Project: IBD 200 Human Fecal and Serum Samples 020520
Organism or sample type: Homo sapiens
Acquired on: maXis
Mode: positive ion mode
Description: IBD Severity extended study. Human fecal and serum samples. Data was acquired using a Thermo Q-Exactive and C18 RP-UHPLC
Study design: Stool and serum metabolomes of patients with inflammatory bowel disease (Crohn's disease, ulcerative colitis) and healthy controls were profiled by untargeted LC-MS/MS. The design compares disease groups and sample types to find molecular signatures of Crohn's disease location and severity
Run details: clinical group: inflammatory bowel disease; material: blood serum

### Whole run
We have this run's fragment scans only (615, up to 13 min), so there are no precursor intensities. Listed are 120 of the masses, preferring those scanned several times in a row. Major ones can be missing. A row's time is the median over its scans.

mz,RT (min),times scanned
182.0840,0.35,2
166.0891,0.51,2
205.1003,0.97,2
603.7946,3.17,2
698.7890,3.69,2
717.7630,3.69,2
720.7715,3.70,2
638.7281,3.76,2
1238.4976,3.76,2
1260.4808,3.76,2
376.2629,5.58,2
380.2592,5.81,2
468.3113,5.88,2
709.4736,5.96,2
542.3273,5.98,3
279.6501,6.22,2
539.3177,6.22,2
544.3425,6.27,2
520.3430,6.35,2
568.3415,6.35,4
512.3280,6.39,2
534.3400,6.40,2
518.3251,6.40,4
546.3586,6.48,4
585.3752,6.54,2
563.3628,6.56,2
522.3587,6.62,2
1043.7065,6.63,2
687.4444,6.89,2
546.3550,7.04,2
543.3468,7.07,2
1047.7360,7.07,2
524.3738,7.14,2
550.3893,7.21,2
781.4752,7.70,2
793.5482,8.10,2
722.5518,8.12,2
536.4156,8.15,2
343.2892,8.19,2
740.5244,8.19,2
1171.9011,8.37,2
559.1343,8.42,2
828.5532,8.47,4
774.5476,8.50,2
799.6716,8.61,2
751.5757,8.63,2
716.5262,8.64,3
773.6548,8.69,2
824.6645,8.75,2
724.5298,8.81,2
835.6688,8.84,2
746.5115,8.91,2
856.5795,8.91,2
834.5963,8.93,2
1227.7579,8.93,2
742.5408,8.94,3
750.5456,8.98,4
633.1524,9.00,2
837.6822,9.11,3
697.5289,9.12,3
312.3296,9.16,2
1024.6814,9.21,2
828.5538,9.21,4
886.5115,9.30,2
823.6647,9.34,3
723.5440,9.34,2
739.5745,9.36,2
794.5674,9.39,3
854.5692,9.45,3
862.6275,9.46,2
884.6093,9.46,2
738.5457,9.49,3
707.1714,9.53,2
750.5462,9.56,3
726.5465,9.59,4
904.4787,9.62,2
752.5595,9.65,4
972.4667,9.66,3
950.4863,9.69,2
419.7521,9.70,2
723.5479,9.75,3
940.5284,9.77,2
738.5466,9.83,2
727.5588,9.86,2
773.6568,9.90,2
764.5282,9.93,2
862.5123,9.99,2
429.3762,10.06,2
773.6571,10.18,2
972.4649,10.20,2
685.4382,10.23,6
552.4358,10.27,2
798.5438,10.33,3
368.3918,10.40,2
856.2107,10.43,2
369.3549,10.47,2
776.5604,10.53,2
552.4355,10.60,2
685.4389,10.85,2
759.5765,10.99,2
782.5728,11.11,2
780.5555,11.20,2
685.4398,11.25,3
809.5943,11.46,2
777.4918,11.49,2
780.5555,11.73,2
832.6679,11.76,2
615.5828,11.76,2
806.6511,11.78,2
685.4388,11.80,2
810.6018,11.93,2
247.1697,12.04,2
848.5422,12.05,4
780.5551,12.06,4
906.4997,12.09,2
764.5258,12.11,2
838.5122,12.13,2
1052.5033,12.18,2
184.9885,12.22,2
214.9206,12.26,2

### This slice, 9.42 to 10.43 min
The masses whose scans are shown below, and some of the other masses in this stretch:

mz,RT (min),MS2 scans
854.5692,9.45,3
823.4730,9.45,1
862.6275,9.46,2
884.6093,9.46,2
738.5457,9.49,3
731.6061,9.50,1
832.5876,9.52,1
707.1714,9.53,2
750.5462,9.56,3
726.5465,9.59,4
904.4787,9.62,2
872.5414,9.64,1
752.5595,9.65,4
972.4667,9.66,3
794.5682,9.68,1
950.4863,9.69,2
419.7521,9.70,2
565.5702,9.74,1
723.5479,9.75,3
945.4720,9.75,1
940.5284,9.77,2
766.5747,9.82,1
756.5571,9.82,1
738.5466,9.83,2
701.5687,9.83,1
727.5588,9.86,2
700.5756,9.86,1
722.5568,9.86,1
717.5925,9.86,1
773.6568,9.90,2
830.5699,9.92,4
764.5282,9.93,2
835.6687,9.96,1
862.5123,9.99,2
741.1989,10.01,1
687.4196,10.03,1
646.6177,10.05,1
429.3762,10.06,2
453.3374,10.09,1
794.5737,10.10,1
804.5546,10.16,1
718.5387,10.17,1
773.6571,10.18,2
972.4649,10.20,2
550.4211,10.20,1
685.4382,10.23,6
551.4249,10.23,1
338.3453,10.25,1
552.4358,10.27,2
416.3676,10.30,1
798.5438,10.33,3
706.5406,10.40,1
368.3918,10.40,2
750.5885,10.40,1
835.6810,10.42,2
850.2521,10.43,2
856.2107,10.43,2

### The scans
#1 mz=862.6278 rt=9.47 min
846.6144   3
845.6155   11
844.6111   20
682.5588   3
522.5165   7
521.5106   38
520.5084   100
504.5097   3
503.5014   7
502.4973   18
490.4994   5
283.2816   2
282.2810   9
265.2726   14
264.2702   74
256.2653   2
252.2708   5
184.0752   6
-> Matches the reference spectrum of Hex2Cer 18:1;O2/16:0: C46H87NO13, ion [M+H]+. Double-bond positions are not determined. Class: dihexosylceramide.
Annotated peaks:
- m/z 256.2653 C16H34NO+
- m/z 264.2702 C18H34N+
- m/z 282.2810 C18H36NO+
- m/z 490.4994 C33H64NO+
- m/z 502.4973 C34H64NO+
- m/z 520.5084 C34H66NO2+

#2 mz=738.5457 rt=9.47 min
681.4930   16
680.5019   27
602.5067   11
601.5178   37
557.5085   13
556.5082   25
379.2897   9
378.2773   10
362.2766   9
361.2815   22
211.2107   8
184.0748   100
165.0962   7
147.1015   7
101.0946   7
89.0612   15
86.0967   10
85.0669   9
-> Level 3: PC O-34:5 | C42H76NO7P | [M+H]+.
Annotated peaks:
- m/z 86.0967 C5H12N+
- m/z 147.1015 C7H15O3+
- m/z 378.2773 C19H41NO4P+
- m/z 556.5082 C37H66NO2+ loss of C5H11O5P
- m/z 601.5178 C39H69O4+ loss of C3H8NO3P
- m/z 680.5019 C39H71NO6P+ loss of C3H6O

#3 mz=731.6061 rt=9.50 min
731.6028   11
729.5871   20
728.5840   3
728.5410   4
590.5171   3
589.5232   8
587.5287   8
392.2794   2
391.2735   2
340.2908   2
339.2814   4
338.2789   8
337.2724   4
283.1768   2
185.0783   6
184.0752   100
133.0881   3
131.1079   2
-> SM 36:1;O2, C41H83N2O6P, [M+H]+; sphingomyelin by its class-specific fragments.
Annotated peaks:
- m/z 184.0752 C12H10NO+
- m/z 731.6028 precursor

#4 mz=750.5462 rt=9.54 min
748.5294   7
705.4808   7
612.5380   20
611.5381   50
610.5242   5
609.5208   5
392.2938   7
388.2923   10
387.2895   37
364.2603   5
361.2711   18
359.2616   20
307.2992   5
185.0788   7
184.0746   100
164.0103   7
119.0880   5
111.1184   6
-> Ion formula C43H77NO7P+; adduct and structure open. Class: Glycerophospholipids.
Annotated peaks:
- m/z 164.0103 C4H7NO4P+
- m/z 184.0746 C5H15NO4P+
- m/z 307.2992 C21H39O+
- m/z 359.2616 C26H33N+•
- m/z 364.2603 C18H39NO4P+
- m/z 387.2895 C25H39O3+
- m/z 611.5381 C41H71O3+ loss of C2H6NO4P
- m/z 612.5380 C40H70NO3+ loss of C3H7O4P

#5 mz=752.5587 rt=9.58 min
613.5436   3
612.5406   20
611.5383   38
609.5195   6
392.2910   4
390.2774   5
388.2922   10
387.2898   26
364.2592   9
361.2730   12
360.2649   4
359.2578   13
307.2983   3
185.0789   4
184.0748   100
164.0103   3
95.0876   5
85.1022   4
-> Tentative composition C43H79NO7P+. The call may need more than this one scan.
Annotated peaks:
- m/z 359.2578 C23H35O3+
- m/z 361.2730 C23H37O3+
- m/z 387.2898 C25H39O3+
- m/z 390.2774 C20H41NO4P+
- m/z 611.5383 C41H71O3+ loss of C2H8NO4P

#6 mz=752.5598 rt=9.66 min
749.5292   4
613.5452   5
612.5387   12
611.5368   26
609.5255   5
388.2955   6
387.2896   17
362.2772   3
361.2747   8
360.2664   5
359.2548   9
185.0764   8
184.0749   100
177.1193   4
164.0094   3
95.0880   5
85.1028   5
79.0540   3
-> Formula only (level 4): ion C43H79NO7P+; adduct uncertain.
Annotated peaks:
- m/z 360.2664 C19H39NO3P+
- m/z 361.2747 C23H37O3+
- m/z 387.2896 C25H39O3+

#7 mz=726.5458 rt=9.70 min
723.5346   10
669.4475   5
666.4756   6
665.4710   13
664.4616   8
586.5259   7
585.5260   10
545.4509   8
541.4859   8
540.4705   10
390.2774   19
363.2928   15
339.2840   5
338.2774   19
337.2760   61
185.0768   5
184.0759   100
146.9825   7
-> Ion formula C41H77NO7P+; adduct and structure open.
Annotated peaks:
- m/z 184.0759 C12H10NO+
- m/z 337.2760 C21H37O3+
- m/z 363.2928 C26H37N+•
- m/z 390.2774 C20H41NO4P+
- m/z 585.5260 C39H69O3+ loss of C2H8NO4P

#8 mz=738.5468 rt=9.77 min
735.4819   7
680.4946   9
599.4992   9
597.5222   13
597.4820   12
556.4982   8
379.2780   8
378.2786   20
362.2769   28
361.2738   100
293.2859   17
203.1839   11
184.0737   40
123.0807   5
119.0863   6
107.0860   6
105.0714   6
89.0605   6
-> Ion formula C42H77NO7P+; adduct and structure open. Class: Glycerophospholipids.
Annotated peaks:
- m/z 107.0860 C8H11+
- m/z 119.0863 C9H11+
- m/z 123.0807 C8H11O+
- m/z 184.0737 C5H15NO4P+
- m/z 293.2859 C20H37O+
- m/z 361.2738 C23H37O3+
- m/z 597.5222 C40H69O3+ loss of C2H8NO4P

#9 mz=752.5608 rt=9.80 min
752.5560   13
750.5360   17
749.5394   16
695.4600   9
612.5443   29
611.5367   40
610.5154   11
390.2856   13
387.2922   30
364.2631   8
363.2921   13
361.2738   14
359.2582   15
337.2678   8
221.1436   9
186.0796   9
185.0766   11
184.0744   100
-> Tentative composition C43H79NO7P+. A better scan would help confirm this.
Annotated peaks:
- m/z 184.0744 C5H15NO4P+
- m/z 359.2582 C23H35O3+
- m/z 361.2738 C23H37O3+
- m/z 752.5560 precursor

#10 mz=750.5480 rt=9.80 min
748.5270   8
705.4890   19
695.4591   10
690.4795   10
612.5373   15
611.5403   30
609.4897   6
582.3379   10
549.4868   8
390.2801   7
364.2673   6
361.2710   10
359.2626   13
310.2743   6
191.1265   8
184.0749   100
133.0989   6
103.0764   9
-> Tentative composition C43H77NO7P+.

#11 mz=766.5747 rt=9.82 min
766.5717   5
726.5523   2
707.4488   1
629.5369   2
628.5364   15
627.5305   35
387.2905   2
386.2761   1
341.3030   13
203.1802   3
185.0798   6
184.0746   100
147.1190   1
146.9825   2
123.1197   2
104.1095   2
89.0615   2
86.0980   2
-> [M+H]+ of PC O-36:5, C44H80NO7P (rule-based lipid annotation). Sum composition; the individual chains are not resolved.
Annotated peaks:
- m/z 184.0746 C5H15NO4P+
- m/z 766.5717 precursor

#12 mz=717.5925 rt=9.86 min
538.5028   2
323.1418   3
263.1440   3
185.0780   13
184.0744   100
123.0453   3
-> sphingomyelin; SM 35:1;O2; C40H81N2O6P; [M+H]+.
Annotated peaks:
- m/z 184.0744 C5H15NO4P+

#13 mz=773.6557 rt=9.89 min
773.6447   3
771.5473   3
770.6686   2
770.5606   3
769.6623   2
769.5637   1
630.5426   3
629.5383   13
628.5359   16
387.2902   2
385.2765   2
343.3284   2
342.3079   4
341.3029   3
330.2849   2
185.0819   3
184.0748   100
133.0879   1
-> Level 3: SM 39:1;O2 | C44H89N2O6P | [M+H]+. Only the total of carbons and double bonds is known.
Annotated peaks:
- m/z 629.5383 C36H74N2O4P+ loss of C8H16O2

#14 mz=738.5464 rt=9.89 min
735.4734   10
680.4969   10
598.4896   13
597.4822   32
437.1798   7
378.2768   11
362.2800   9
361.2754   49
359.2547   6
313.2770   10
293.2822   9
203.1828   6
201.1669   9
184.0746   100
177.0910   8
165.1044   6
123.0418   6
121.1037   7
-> Lipid: PC O-34:5 (C42H76NO7P, [M+H]+).
Annotated peaks:
- m/z 177.0910 C11H13O2+
- m/z 184.0746 C5H15NO4P+
- m/z 313.2770 C22H35N+•
- m/z 361.2754 C23H37O3+
- m/z 378.2768 C19H41NO4P+

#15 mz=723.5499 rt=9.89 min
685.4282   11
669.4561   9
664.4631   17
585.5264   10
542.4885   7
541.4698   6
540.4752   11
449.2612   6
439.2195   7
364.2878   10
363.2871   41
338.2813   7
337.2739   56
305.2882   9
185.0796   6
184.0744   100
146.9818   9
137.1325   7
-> Tentatively the lipid SM 36:5;O2 (C41H75N2O6P, [M+H]+).
Annotated peaks:
- m/z 137.1325 C10H17+
- m/z 184.0744 C5H15NO4P+
- m/z 337.2739 C21H37O3+
- m/z 338.2813 C17H41NO3P+

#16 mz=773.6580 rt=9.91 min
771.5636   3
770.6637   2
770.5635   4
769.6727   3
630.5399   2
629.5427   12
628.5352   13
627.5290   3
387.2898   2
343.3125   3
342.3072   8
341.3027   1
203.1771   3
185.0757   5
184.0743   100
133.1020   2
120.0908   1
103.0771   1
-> Lipid: SM 39:1;O2 (C44H89N2O6P, [M+H]+).
Annotated peaks:
- m/z 184.0743 C5H15NO4P+

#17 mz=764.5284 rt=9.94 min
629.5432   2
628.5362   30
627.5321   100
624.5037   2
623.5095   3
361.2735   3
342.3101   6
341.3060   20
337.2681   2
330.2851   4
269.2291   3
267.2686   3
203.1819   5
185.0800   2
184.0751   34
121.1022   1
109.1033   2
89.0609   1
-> Tentative composition C43H75NO8P+. A better scan would help confirm this.

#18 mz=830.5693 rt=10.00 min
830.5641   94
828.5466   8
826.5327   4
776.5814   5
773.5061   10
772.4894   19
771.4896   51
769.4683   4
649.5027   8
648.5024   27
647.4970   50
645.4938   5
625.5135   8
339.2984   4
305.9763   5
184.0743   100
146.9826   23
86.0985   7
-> Ion formula C46H82NNaO8P+; adduct and structure open.
Annotated peaks:
- m/z 146.9826 C2H5NaO4P+
- m/z 772.4894 C42H72NNaO8P+ loss of C4H10
- m/z 830.5641 precursor

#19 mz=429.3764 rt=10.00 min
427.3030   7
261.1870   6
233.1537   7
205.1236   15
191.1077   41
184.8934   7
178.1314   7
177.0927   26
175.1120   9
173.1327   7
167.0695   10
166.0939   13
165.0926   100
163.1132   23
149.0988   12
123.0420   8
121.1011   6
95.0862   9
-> Ion formula C29H49O2+; adduct and structure open. A better scan would help confirm this.

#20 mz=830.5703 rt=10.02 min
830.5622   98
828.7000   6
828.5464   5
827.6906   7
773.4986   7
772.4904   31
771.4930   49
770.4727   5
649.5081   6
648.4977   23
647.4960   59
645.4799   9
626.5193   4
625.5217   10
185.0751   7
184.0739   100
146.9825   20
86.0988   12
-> Mass differences fit C3H9N to 771.4930. Formula: undetermined. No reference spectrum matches. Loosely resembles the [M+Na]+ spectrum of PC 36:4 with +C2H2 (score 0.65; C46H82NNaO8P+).

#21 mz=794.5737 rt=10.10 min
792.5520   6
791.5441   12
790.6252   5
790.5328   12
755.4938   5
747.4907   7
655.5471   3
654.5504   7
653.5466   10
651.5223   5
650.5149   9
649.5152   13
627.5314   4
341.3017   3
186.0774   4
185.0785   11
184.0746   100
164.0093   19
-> Ion formula C45H81NO8P+; adduct and structure open. Class: Glycerophospholipids.
Annotated peaks:
- m/z 184.0746 C5H15NO4P+

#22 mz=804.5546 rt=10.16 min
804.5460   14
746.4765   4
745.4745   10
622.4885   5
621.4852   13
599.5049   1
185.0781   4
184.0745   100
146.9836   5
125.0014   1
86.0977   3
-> Ion formula C46H79NO8P+; adduct and structure open. Class: Glycerophospholipids.
Annotated peaks:
- m/z 146.9836 C4H4O4P+
- m/z 184.0745 C5H15NO4P+
- m/z 621.4852 C34H70O7P+ loss of C12H9NO
- m/z 804.5460 precursor

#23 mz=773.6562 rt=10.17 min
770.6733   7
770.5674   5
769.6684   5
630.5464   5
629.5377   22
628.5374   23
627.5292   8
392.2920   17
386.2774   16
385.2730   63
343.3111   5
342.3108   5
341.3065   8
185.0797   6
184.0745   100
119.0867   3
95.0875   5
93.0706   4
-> Fragments are those of a sphingomyelin. Mass fits SM 39:1;O2, C44H89N2O6P, as [M+H]+. Sum composition; the individual chains are not resolved.
Annotated peaks:
- m/z 184.0745 C5H15NO4P+
- m/z 341.3065 C21H41O3+
- m/z 343.3111 C23H39N2+
- m/z 392.2920 C20H43NO4P+
- m/z 629.5377 C36H74N2O4P+ loss of C8H16O2

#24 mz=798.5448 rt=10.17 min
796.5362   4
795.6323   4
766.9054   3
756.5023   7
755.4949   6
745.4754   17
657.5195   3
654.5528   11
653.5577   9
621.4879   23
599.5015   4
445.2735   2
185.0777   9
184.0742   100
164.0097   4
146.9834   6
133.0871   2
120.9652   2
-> Ion formula C45H78NNaO7P+; adduct and structure open. Class: Glycerophospholipids. Another ion of the same compound would help confirm this.

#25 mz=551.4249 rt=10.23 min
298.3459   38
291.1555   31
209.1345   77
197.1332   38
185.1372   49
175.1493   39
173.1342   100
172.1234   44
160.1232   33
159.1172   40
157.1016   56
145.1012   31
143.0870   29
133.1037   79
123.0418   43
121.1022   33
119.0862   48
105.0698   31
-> By mass alone: 159.1172 C12H15+, 157.1016 C12H13+, 145.1012 C11H13+, 121.1022 C9H13+, 119.0862 C9H11+, 105.0698 C8H9+. Formula: undetermined. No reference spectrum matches.

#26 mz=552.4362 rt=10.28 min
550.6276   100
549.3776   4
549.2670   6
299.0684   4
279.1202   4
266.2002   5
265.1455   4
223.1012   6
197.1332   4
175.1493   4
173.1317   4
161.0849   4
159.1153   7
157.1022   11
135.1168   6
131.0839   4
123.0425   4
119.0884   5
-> By mass alone: 157.1022 C12H13+, 135.1168 C10H15+. Formula: undetermined. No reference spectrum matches.

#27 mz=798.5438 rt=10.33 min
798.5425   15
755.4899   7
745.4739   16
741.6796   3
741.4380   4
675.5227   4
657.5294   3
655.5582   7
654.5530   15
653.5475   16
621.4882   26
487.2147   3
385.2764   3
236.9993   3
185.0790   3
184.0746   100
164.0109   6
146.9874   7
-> Tentative composition C45H78NNaO7P+. Another ion of the same compound would help confirm this.
Annotated peaks:
- m/z 653.5475 C41H74NaO4+ loss of C4H4NO3P
- m/z 798.5425 precursor

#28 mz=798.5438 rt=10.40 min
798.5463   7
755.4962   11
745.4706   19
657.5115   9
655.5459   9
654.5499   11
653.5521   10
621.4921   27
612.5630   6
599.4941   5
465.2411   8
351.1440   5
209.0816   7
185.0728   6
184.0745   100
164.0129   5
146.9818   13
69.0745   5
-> Tentative composition C45H78NNaO7P+. Another ion of the same compound would help confirm this.
Annotated peaks:
- m/z 146.9818 C2H5NaO4P+
- m/z 209.0816 C11H13O4+
- m/z 755.4962 C43H73NaO7P+ loss of C2H5N
- m/z 798.5463 precursor

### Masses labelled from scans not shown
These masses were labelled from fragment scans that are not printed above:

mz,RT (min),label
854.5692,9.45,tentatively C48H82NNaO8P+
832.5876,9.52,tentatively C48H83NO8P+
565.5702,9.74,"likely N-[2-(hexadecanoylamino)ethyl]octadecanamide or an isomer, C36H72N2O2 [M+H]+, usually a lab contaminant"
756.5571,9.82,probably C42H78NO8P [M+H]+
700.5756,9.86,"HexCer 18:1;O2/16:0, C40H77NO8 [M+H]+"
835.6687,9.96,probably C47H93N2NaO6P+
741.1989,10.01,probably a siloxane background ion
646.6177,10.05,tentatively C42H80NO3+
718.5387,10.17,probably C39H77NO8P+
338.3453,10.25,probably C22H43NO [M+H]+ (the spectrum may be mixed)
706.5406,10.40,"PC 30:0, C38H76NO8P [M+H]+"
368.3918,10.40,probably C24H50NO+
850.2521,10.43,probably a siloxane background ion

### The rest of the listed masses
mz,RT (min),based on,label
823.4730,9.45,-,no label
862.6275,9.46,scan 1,"putatively Hex2Cer 18:1;O2/16:0, C46H87NO13 [M+H]+"
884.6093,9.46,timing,probably [M+Na]+ of the molecule that gives 862.6275 (putatively Hex2Cer 18:1;O2/16:0)
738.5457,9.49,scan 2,"PC O-34:5, C42H76NO7P [M+H]+"
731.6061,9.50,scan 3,"SM 36:1;O2, C41H83N2O6P [M+H]+"
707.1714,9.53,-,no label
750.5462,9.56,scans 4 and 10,C43H77NO7P+
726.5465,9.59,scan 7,C41H77NO7P+
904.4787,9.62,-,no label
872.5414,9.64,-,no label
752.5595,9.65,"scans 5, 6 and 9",tentatively C43H79NO7P+
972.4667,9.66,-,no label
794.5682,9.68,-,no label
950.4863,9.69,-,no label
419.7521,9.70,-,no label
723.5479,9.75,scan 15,"tentatively SM 36:5;O2, C41H75N2O6P [M+H]+"
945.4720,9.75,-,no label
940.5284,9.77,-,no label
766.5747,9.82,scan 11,"PC O-36:5, C44H80NO7P [M+H]+"
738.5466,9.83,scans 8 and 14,"PC O-34:5, C42H76NO7P [M+H]+"
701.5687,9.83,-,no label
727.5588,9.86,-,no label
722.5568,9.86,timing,probably [M+Na]+ of the molecule that gives 700.5756 (HexCer 18:1;O2/16:0)
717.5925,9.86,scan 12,"SM 35:1;O2, C40H81N2O6P [M+H]+"
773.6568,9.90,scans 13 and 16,"SM 39:1;O2, C44H89N2O6P [M+H]+"
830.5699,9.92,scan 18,C46H82NNaO8P+
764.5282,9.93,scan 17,tentatively C43H75NO8P+
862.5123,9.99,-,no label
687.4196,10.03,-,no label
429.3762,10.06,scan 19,probably C29H49O2+
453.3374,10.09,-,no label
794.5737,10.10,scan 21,C45H81NO8P+
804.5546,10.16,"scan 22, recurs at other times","C46H79NO8P+ (perhaps background, or a peak's tail)"
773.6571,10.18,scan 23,"SM 39:1;O2, C44H89N2O6P [M+H]+"
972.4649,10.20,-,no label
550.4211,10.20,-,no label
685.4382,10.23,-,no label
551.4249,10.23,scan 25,no label
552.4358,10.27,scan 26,no label
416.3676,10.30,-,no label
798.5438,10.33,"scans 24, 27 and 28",probably C45H78NNaO7P+
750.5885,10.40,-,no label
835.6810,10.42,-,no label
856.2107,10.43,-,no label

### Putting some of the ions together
- At 9.46 min, 2 masses probably come from one molecule, putatively Hex2Cer 18:1;O2/16:0 (C46H87NO13): 862.6275 [M+H]+ and 884.6093 [M+Na]+.
- At 9.86 min, 2 masses probably come from one molecule, HexCer 18:1;O2/16:0 (C40H77NO8): 700.5756 [M+H]+ and 722.5568 [M+Na]+.